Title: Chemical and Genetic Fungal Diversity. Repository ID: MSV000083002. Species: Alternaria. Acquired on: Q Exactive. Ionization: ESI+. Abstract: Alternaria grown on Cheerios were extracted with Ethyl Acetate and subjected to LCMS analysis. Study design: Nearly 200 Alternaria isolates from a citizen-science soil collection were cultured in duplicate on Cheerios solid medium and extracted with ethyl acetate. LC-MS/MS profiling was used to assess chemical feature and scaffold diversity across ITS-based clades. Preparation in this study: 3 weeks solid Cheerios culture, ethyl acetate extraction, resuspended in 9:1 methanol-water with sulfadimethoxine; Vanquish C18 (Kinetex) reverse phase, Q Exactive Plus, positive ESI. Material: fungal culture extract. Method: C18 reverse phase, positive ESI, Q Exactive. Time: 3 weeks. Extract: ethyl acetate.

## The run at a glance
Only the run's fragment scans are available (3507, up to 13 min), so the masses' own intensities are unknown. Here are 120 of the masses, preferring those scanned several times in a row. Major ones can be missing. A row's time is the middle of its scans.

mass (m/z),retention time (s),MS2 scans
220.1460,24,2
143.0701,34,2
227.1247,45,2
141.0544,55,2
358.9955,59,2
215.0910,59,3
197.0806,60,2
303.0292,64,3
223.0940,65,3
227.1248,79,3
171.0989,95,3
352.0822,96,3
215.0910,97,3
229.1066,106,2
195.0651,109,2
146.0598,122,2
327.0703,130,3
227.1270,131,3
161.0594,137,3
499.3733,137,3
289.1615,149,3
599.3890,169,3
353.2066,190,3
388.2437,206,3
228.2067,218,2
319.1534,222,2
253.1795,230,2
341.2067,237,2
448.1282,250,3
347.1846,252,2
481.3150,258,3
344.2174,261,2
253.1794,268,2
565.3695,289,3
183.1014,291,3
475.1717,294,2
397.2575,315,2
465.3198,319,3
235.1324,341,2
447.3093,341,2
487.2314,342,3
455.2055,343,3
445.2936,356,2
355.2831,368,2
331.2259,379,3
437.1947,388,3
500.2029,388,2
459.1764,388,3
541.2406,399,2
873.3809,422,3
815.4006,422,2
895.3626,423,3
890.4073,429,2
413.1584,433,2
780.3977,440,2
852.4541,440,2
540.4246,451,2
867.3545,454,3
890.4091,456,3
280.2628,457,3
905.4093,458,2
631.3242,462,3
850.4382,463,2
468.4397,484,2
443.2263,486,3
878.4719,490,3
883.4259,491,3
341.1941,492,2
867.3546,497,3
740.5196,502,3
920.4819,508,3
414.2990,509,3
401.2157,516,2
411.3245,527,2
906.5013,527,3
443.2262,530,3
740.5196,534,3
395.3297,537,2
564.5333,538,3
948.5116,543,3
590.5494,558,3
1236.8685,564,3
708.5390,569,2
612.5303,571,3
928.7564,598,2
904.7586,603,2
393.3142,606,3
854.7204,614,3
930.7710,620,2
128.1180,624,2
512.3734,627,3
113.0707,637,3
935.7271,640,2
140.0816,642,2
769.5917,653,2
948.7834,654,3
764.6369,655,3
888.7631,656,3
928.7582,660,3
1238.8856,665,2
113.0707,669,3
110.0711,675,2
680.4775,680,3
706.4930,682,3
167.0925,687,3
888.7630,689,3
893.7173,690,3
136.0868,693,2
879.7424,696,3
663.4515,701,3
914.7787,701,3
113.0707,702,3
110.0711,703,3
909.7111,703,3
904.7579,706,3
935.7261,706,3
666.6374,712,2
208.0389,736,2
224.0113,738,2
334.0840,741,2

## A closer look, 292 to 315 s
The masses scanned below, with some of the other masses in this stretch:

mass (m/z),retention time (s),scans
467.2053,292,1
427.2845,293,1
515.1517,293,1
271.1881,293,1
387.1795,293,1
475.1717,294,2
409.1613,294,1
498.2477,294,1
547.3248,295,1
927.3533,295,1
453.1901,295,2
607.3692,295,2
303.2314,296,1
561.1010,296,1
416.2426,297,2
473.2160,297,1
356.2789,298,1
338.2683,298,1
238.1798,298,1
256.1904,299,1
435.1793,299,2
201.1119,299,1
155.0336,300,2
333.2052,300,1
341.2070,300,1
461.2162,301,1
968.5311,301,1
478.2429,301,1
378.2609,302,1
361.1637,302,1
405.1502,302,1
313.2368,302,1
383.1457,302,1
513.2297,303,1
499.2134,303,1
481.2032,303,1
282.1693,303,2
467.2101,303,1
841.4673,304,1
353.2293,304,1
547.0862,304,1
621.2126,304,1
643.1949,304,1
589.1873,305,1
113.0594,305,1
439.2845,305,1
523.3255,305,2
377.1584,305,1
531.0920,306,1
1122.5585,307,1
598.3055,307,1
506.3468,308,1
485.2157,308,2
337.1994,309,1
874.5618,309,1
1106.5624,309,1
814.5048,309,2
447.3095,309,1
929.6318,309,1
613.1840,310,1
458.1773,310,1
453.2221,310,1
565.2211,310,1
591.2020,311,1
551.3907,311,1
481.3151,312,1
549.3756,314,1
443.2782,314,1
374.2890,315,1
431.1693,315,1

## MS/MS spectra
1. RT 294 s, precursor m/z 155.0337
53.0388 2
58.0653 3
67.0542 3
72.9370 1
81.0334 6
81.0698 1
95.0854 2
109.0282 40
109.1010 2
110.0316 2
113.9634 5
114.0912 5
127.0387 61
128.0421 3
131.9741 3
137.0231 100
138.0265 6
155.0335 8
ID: Ion C7H7O4+, likely [M+H]+ of C7H6O4; structure open. (p = 0.89).
Peak formulas, by exact mass:
81.0334 = C5H5O+ loss of C2H2O3
109.0282 = C6H5O2+ loss of CH2O2
127.0387 = C6H7O3+ loss of CO
137.0231 = C7H5O3+ loss of H2O
155.0335 = C7H7O4+ precursor

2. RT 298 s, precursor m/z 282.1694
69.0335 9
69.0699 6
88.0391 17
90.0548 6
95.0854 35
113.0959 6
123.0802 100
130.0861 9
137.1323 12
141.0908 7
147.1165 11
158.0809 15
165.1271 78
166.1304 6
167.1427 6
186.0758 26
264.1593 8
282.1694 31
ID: Ion formula C15H24NO4+; adduct and structure open. (p = 0.99). Likely class: Carboxylic acids and derivatives.
Peak formulas, by exact mass:
69.0335 = C4H5O+
69.0699 = C5H9+
88.0391 = C3H6NO2+ loss of C12H18O2
90.0548 = C3H8NO2+ loss of C12H16O2
95.0854 = C7H11+ loss of C8H13NO4
113.0959 = C7H13O+ loss of C8H11NO3
123.0802 = C8H11O+ loss of C7H13NO3
130.0861 = C6H12NO2+ loss of C9H12O2
137.1323 = C10H17+ loss of C5H7NO4
141.0908 = C8H13O2+ loss of C7H11NO2
147.1165 = C11H15+ loss of C4H9NO4
158.0809 = C7H12NO3+ loss of C8H12O
165.1271 = C11H17O+ loss of C4H7NO3
167.1427 = C11H19O+ loss of C4H5NO3
186.0758 = C8H12NO4+ loss of C7H12
264.1593 = C15H22NO3+ loss of H2O
282.1694 = C15H24NO4+ precursor

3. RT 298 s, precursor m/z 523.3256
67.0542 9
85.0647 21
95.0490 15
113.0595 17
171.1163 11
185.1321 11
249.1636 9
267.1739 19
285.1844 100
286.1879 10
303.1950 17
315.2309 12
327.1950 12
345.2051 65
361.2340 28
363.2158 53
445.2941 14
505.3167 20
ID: Ion C29H47O8+, likely [M+H]+ of C29H46O8; structure open. (p = 0.99).
Peak formulas, by exact mass:
67.0542 = C5H7+
85.0647 = C5H9O+
95.0490 = C6H7O+
113.0595 = C6H9O2+
171.1163 = C13H15+
185.1321 = C14H17+
249.1636 = C19H21+
267.1739 = C19H23O+
285.1844 = C19H25O2+
303.1950 = C19H27O3+
315.2309 = C21H31O2+
345.2051 = C21H29O4+ loss of C8H18O4
363.2158 = C21H31O5+ loss of C8H16O3
445.2941 = C27H41O5+ loss of C2H6O3
505.3167 = C29H45O7+ loss of H2O

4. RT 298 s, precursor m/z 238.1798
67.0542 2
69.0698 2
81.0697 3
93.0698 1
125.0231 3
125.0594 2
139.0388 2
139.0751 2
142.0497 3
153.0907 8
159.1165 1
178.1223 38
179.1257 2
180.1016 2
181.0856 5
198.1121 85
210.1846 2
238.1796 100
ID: Ion formula C14H24NO2+; adduct and structure open. This scan alone may not settle the call.

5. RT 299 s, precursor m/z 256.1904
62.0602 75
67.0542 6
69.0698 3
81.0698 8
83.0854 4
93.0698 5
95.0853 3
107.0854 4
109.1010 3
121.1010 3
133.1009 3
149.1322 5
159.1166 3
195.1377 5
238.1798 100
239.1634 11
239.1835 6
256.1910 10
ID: A weak lead: NAE 12:2;O, C14H25NO3, [M+H]+. (p = 0.54).
Peak formulas, by exact mass:
62.0602 = C2H8NO+ loss of C12H18O2
67.0542 = C5H7+ loss of C9H19NO3
81.0698 = C6H9+ loss of C8H17NO3
93.0698 = C7H9+ loss of C7H17NO3
149.1322 = C11H17+ loss of C3H9NO3
195.1377 = C12H19O2+ loss of C2H7NO
238.1798 = C14H24NO2+ loss of H2O
239.1634 = C14H23O3+ loss of NH3
256.1910 = C14H26NO3+ precursor

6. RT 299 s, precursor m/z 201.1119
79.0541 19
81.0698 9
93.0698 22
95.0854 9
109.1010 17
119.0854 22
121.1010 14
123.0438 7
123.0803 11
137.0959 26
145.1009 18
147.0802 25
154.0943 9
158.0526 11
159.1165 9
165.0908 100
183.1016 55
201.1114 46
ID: Ion formula C10H17O4+; adduct and structure open. (p = 1.00).
Peak formulas, by exact mass:
79.0541 = C6H7+ loss of C4H10O4
81.0698 = C6H9+ loss of C4H8O4
93.0698 = C7H9+ loss of C3H8O4
95.0854 = C7H11+ loss of C3H6O4
109.1010 = C8H13+ loss of C2H4O4
119.0854 = C9H11+
121.1010 = C9H13+ loss of CH4O4
123.0438 = C7H7O2+
123.0803 = C8H11O+ loss of C2H6O3
137.0959 = C9H13O+ loss of CH2O2 + H2O
147.0802 = C10H11O+ loss of 3 H2O
165.0908 = C10H13O2+ loss of 2 H2O
183.1016 = C10H15O3+ loss of H2O
201.1114 = C10H17O4+ precursor

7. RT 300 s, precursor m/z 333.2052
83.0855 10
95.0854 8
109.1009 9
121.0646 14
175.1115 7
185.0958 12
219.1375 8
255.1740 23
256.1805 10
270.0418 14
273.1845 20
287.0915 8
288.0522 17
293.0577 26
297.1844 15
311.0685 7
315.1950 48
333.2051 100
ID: Ion C20H29O4+, likely [M+H]+ of C20H28O4; structure open. (p = 0.86).
Peak formulas, by exact mass:
83.0855 = C6H11+
95.0854 = C7H11+
109.1009 = C8H13+
121.0646 = C8H9O+
175.1115 = C12H15O+ loss of C8H14O3
185.0958 = C13H13O+ loss of C7H16O3
219.1375 = C14H19O2+ loss of C6H10O2
255.1740 = C18H23O+ loss of C2H6O3
273.1845 = C18H25O2+ loss of C2H4O2
297.1844 = C20H25O2+ loss of 2 H2O
315.1950 = C20H27O3+ loss of H2O
333.2051 = C20H29O4+ precursor

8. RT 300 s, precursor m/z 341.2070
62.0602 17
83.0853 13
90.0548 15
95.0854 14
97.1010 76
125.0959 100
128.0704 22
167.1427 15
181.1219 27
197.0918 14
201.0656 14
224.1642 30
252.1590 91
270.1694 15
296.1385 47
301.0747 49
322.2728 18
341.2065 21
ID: Tentative composition C17H29N2O5+. (p = 0.81).
Peak formulas, by exact mass:
62.0602 = C2H8NO+
83.0853 = C6H11+
90.0548 = C3H8NO2+
95.0854 = C7H11+
97.1010 = C7H13+
125.0959 = C8H13O+
128.0704 = C6H10NO2+
167.1427 = C11H19O+ loss of C6H10N2O4
181.1219 = C11H17O2+ loss of C6H12N2O3
197.0918 = C9H13N2O3+ loss of C8H16O2
224.1642 = C13H22NO2+ loss of C4H7NO3
252.1590 = C14H22NO3+ loss of C3H7NO2
270.1694 = C14H24NO4+ loss of C3H5NO
341.2065 = C17H29N2O5+ precursor

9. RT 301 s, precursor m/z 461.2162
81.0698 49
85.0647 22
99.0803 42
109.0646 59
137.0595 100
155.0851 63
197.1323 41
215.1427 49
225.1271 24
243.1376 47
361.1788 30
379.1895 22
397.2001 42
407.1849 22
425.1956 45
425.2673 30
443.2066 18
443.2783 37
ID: Ion formula C25H33O8+; adduct and structure open. (p = 1.00).
Peak formulas, by exact mass:
81.0698 = C6H9+
85.0647 = C5H9O+
99.0803 = C6H11O+
109.0646 = C7H9O+
137.0595 = C8H9O2+
155.0851 = C12H11+
197.1323 = C15H17+
215.1427 = C15H19O+
225.1271 = C16H17O+
243.1376 = C16H19O2+
361.1788 = C24H25O3+
379.1895 = C24H27O4+
397.2001 = C24H29O5+ loss of CH2O2 + H2O
407.1849 = C25H27O5+ loss of 3 H2O
425.1956 = C25H29O6+ loss of 2 H2O
443.2066 = C25H31O7+ loss of H2O

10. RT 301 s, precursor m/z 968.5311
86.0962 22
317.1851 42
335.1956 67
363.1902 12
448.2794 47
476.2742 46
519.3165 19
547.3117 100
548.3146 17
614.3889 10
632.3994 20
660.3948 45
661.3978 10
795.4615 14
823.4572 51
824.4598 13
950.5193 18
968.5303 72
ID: Losses from the precursor: H2O to 950.5193. Small ions: 86.0962 C5H12N+.

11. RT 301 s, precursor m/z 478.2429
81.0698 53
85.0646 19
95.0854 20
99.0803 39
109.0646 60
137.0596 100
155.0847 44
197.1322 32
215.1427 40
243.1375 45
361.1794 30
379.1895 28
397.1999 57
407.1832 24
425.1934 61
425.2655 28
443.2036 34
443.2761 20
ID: Ion C25H36NO8+, likely [M+NH4]+ of C25H32O8; structure open. (p = 0.92).
Peak formulas, by exact mass:
81.0698 = C6H9+
85.0646 = C5H9O+
95.0854 = C7H11+
99.0803 = C6H11O+
109.0646 = C7H9O+
137.0596 = C8H9O2+
155.0847 = C12H11+
197.1322 = C15H17+
215.1427 = C15H19O+
243.1375 = C16H19O2+
361.1794 = C24H25O3+
379.1895 = C24H27O4+
397.1999 = C24H29O5+
407.1832 = C25H27O5+

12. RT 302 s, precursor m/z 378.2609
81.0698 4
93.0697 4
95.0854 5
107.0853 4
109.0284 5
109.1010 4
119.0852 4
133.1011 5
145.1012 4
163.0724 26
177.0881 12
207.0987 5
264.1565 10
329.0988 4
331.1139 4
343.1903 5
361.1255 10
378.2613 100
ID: A weak lead: NAE 18:2;O2, C20H37NO4, [M+Na]+. Another ion of the same compound would help confirm this. (p = 0.61).
Peak formulas, by exact mass:
81.0698 = C6H9+
93.0697 = C7H9+
95.0854 = C7H11+
107.0853 = C8H11+
109.0284 = C6H5O2+
109.1010 = C8H13+
119.0852 = C9H11+
133.1011 = C10H13+
145.1012 = C11H13+
163.0724 = C8H12NaO2+
177.0881 = C9H14NaO2+
207.0987 = C10H16NaO3+ loss of C10H21NO
264.1565 = C13H23NNaO3+ loss of C7H14O
378.2613 = C20H37NNaO4+ precursor

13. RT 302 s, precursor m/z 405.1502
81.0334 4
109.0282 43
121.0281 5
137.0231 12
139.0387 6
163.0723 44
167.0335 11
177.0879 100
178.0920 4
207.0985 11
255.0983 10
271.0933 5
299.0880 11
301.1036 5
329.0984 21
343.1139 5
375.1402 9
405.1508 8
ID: Small ions: 139.0387 C7H7O3+, 109.0282 C6H5O2+. Tentative formulas, best first: C19H26NaO8+ 0.19.

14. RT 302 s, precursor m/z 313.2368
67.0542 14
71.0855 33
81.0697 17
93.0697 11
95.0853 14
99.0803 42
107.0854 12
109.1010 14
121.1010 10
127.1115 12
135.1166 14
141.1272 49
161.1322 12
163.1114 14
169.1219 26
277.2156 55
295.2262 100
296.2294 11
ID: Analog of FA 18:2;O; mass difference +15.9949, +O. Formula C18H32O4, [M+H]+. Reads as an extra oxygen (hydroxylated or oxidized form). The link is tentative.
Peak formulas, by exact mass:
67.0542 = C5H7+
71.0855 = C5H11+
81.0697 = C6H9+
93.0697 = C7H9+
95.0853 = C7H11+
99.0803 = C6H11O+
107.0854 = C8H11+
109.1010 = C8H13+
121.1010 = C9H13+ loss of C9H20O4
127.1115 = C8H15O+ loss of C10H18O3
135.1166 = C10H15+ loss of C8H18O4
161.1322 = C12H17+
163.1114 = C11H15O+
169.1219 = C10H17O2+ loss of C8H16O2
277.2156 = C18H29O2+ loss of 2 H2O
295.2262 = C18H31O3+ loss of H2O

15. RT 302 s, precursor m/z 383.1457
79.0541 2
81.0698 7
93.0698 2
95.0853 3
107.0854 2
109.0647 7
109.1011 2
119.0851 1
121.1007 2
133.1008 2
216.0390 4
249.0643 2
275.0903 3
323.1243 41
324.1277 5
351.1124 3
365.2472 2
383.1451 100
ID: Ion C20H24NaO6+, likely [M+Na]+ of C20H24O6; structure open. (p = 0.85).
Peak formulas, by exact mass:
79.0541 = C6H7+
81.0698 = C6H9+
93.0698 = C7H9+
95.0853 = C7H11+
107.0854 = C8H11+
109.0647 = C7H9O+
109.1011 = C8H13+
133.1008 = C10H13+
275.0903 = C15H15O5+ loss of C5H9NaO
323.1243 = C18H20NaO4+ loss of C2H4O2
383.1451 = C20H24NaO6+ precursor

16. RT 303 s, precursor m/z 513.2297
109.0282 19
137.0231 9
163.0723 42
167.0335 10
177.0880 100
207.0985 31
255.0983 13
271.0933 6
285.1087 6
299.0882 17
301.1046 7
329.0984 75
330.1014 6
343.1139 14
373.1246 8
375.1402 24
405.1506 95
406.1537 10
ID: Small ions: 109.0282 C6H5O2+.

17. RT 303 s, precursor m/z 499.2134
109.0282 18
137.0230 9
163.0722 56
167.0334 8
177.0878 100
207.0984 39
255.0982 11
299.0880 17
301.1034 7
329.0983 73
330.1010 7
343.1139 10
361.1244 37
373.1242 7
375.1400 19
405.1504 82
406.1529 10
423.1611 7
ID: Small ions: 109.0282 C6H5O2+.

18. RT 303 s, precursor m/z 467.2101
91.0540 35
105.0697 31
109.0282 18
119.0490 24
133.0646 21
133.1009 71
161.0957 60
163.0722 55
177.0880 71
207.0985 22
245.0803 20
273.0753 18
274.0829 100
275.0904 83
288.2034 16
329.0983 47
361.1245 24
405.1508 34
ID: Small ions: 133.1009 C10H13+, 109.0282 C6H5O2+, 105.0697 C8H9+, 91.0540 C7H7+.

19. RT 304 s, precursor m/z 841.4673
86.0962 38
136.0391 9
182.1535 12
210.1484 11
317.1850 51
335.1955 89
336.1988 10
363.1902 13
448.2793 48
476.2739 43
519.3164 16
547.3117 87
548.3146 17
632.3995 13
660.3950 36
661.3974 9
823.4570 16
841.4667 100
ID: Losses from the precursor: H2O to 823.4570. Small ions: 86.0962 C5H12N+.

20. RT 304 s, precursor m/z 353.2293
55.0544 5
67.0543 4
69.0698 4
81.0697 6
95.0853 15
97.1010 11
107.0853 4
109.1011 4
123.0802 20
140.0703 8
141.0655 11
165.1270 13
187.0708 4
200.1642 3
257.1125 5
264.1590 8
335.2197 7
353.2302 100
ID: Tentative composition C18H34NaO5+. (p = 0.79).
Peak formulas, by exact mass:
55.0544 = C4H7+
67.0543 = C5H7+
69.0698 = C5H9+
81.0697 = C6H9+
95.0853 = C7H11+
97.1010 = C7H13+
107.0853 = C8H11+
109.1011 = C8H13+
123.0802 = C8H11O+
165.1270 = C11H17O+
335.2197 = C18H32NaO4+ loss of H2O
353.2302 = C18H34NaO5+ precursor

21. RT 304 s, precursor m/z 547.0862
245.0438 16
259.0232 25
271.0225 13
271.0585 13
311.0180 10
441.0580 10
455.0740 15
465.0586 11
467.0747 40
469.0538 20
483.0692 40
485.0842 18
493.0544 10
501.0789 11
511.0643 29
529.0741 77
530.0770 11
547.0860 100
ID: Tentative composition C28H19O12+. (p = 0.81).
Peak formulas, by exact mass:
245.0438 = C13H9O5+
259.0232 = C13H7O6+
455.0740 = C26H15O8+ loss of C2H4O4
467.0747 = C27H15O8+ loss of CH4O4
483.0692 = C27H15O9+ loss of CH2O2 + H2O
485.0842 = C27H17O9+ loss of CH2O3
501.0789 = C27H17O10+ loss of CH2O2
511.0643 = C28H15O10+ loss of 2 H2O
529.0741 = C28H17O11+ loss of H2O
547.0860 = C28H19O12+ precursor

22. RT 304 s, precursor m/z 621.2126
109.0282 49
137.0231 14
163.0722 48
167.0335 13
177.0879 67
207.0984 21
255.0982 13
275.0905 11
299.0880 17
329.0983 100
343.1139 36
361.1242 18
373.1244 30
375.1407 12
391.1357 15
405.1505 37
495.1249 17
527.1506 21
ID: Small ions: 109.0282 C6H5O2+.

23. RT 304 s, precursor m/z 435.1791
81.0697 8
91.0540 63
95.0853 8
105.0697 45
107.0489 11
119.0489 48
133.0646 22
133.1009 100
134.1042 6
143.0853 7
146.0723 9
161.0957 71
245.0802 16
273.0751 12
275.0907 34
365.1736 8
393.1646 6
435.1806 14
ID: Tentative composition C26H27O6+. (p = 0.61).
Peak formulas, by exact mass:
81.0697 = C6H9+
91.0540 = C7H7+
95.0853 = C7H11+
105.0697 = C8H9+
107.0489 = C7H7O+
119.0489 = C8H7O+
133.0646 = C9H9O+
133.1009 = C10H13+
143.0853 = C11H11+
161.0957 = C11H13O+
245.0802 = C14H13O4+ loss of C12H14O2
273.0751 = C15H13O5+ loss of C11H14O
275.0907 = C15H15O5+ loss of C11H12O
365.1736 = C23H25O4+ loss of C3H2O2
435.1806 = C26H27O6+ precursor

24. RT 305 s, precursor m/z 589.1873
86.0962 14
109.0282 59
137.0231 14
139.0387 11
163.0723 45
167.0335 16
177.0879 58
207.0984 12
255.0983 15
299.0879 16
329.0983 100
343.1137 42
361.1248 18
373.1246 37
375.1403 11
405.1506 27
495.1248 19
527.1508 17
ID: Small ions: 139.0387 C7H7O3+, 109.0282 C6H5O2+, 86.0962 C5H12N+.

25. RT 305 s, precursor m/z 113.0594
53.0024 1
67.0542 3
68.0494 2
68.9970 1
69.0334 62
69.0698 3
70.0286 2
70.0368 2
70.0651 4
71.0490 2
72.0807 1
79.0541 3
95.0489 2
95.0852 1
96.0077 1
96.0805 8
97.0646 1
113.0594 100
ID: Ion formula C6H9O2+; adduct and structure open. May be an in-source fragment. (p = 1.00).
Peak formulas, by exact mass:
67.0542 = C5H7+ loss of CH2O2
69.0334 = C4H5O+ loss of C2H4O
69.0698 = C5H9+ loss of CO2
113.0594 = C6H9O2+ precursor

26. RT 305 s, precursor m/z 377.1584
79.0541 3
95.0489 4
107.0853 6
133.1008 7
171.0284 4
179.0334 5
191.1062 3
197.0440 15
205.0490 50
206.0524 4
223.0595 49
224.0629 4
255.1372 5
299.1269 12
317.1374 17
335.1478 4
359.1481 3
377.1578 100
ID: Ion formula C20H25O7+; adduct and structure open. (p = 0.99).
Peak formulas, by exact mass:
79.0541 = C6H7+
95.0489 = C6H7O+
107.0853 = C8H11+
133.1008 = C10H13+
171.0284 = C7H7O5+
179.0334 = C9H7O4+ loss of C11H18O3
191.1062 = C12H15O2+ loss of C8H10O5
197.0440 = C9H9O5+ loss of C11H16O2
205.0490 = C11H9O4+ loss of C9H16O3
223.0595 = C11H11O5+ loss of C9H14O2
255.1372 = C17H19O2+ loss of C3H6O5
299.1269 = C18H19O4+ loss of C2H6O3
317.1374 = C18H21O5+ loss of C2H4O2
335.1478 = C18H23O6+ loss of C2H2O
359.1481 = C20H23O6+ loss of H2O
377.1578 = C20H25O7+ precursor

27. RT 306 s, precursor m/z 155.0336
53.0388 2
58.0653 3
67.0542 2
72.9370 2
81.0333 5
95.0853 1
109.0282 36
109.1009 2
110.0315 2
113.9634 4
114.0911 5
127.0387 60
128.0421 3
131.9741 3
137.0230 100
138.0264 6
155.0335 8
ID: Ion formula C7H7O4+; adduct and structure open. (p = 1.00).
Peak formulas, by exact mass:
81.0333 = C5H5O+ loss of C2H2O3
109.0282 = C6H5O2+ loss of CH2O2
127.0387 = C6H7O3+ loss of CO
137.0230 = C7H5O3+ loss of H2O
155.0335 = C7H7O4+ precursor

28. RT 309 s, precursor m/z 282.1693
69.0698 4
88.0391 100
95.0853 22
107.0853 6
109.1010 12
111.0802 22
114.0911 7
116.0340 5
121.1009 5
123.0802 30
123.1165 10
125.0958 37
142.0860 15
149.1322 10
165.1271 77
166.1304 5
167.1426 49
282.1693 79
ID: Ion formula C15H24NO4+; adduct and structure open. (p = 0.99). Likely class: Carboxylic acids and derivatives.
Peak formulas, by exact mass:
88.0391 = C3H6NO2+ loss of C12H18O2
95.0853 = C7H11+ loss of C8H13NO4
107.0853 = C8H11+ loss of C7H13NO4
109.1010 = C8H13+ loss of C7H11NO4
111.0802 = C7H11O+ loss of C8H13NO3
114.0911 = C6H12NO+ loss of C9H12O3
116.0340 = C4H6NO3+ loss of C11H18O
121.1009 = C9H13+ loss of C6H11NO4
123.0802 = C8H11O+ loss of C7H13NO3
123.1165 = C9H15+ loss of C6H9NO4
125.0958 = C8H13O+ loss of C7H11NO3
142.0860 = C7H12NO2+ loss of C8H12O2
149.1322 = C11H17+ loss of C4H7NO4
165.1271 = C11H17O+ loss of C4H7NO3
167.1426 = C11H19O+ loss of C4H5NO3
282.1693 = C15H24NO4+ precursor

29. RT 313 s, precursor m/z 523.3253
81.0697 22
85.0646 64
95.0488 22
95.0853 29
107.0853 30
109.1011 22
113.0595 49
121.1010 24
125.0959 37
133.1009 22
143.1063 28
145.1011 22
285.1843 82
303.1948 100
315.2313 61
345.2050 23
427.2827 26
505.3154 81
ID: Ion formula C29H47O8+; adduct and structure open. (p = 1.00). Likely class: Steroids and steroid derivatives.
Peak formulas, by exact mass:
81.0697 = C6H9+
85.0646 = C5H9O+
95.0488 = C6H7O+
95.0853 = C7H11+
107.0853 = C8H11+
109.1011 = C8H13+
113.0595 = C6H9O2+
121.1010 = C9H13+
125.0959 = C8H13O+
133.1009 = C10H13+
143.1063 = C8H15O2+
145.1011 = C11H13+
285.1843 = C19H25O2+
303.1948 = C19H27O3+
315.2313 = C21H31O2+
345.2050 = C21H29O4+ loss of C8H18O4
427.2827 = C27H39O4+
505.3154 = C29H45O7+ loss of H2O

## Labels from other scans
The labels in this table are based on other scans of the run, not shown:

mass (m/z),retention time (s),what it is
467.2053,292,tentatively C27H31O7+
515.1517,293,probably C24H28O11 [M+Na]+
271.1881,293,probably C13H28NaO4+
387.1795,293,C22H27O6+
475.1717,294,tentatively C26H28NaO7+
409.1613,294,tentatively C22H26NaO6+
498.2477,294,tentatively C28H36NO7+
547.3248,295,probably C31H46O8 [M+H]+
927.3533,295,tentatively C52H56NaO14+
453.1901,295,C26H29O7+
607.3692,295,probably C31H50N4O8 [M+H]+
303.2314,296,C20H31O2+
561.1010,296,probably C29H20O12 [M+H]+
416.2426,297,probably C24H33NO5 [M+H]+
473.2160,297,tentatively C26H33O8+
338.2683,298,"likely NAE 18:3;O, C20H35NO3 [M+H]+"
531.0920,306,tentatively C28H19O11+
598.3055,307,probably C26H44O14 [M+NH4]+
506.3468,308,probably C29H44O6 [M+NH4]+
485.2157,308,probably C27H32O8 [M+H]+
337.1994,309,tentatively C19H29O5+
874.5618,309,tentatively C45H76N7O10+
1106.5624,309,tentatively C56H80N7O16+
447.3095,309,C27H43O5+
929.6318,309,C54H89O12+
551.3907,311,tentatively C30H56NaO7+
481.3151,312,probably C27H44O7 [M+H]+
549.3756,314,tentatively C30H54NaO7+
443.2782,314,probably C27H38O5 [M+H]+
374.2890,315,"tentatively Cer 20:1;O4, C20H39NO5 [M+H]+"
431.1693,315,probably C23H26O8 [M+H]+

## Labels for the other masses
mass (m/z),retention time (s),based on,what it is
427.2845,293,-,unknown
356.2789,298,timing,probably [M+H]+ of the molecule that gives 378.2609 (tentatively NAE 18:2;O2)
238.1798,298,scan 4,probably C14H24NO2+
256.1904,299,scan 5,"tentatively NAE 12:2;O, C14H25NO3 [M+H]+"
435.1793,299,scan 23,tentatively C26H27O6+
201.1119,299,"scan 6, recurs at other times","C10H17O4+ (perhaps background, or a peak's tail)"
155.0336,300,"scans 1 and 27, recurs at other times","probably C7H6O4 [M+H]+ (perhaps background, or a peak's tail)"
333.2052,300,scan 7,probably C20H28O4 [M+H]+
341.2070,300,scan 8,tentatively C17H29N2O5+
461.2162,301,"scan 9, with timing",probably [M+H]+ of the molecule that gives 478.2429 (C25H32O8)
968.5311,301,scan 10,unknown
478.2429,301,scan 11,probably C25H32O8 [M+NH4]+
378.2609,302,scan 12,"tentatively NAE 18:2;O2, C20H37NO4 [M+Na]+"
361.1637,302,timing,probably [M+H]+ of the molecule that gives 383.1457 (C20H24O6)
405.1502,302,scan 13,unknown
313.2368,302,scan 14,probably C18H32O4 [M+H]+
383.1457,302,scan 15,probably C20H24O6 [M+Na]+
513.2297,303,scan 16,unknown
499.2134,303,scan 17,unknown
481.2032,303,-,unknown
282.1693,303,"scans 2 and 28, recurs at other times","C15H24NO4+ (perhaps background, or a peak's tail)"
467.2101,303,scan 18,unknown
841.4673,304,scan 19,unknown
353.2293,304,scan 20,tentatively C18H34NaO5+
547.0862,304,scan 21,tentatively C28H19O12+
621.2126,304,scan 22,unknown
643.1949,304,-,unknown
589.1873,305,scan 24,unknown
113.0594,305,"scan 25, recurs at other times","C6H9O2+ (perhaps background, or a peak's tail)"
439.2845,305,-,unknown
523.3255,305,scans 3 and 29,probably C29H46O8 [M+H]+
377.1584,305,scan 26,C20H25O7+
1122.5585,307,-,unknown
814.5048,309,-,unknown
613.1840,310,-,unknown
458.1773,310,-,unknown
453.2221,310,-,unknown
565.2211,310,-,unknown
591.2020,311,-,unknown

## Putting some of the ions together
- At 301 s, 2 masses probably come from one molecule, C25H32O8: 478.2429 [M+NH4]+ and 461.2162 [M+H]+.
- At 302 s, 2 masses probably come from one molecule, tentatively NAE 18:2;O2 (C20H37NO4): 378.2609 [M+Na]+ and 356.2789 [M+H]+.
- At 302 s, 2 masses probably come from one molecule, C20H24O6: 383.1457 [M+Na]+ and 361.1637 [M+H]+.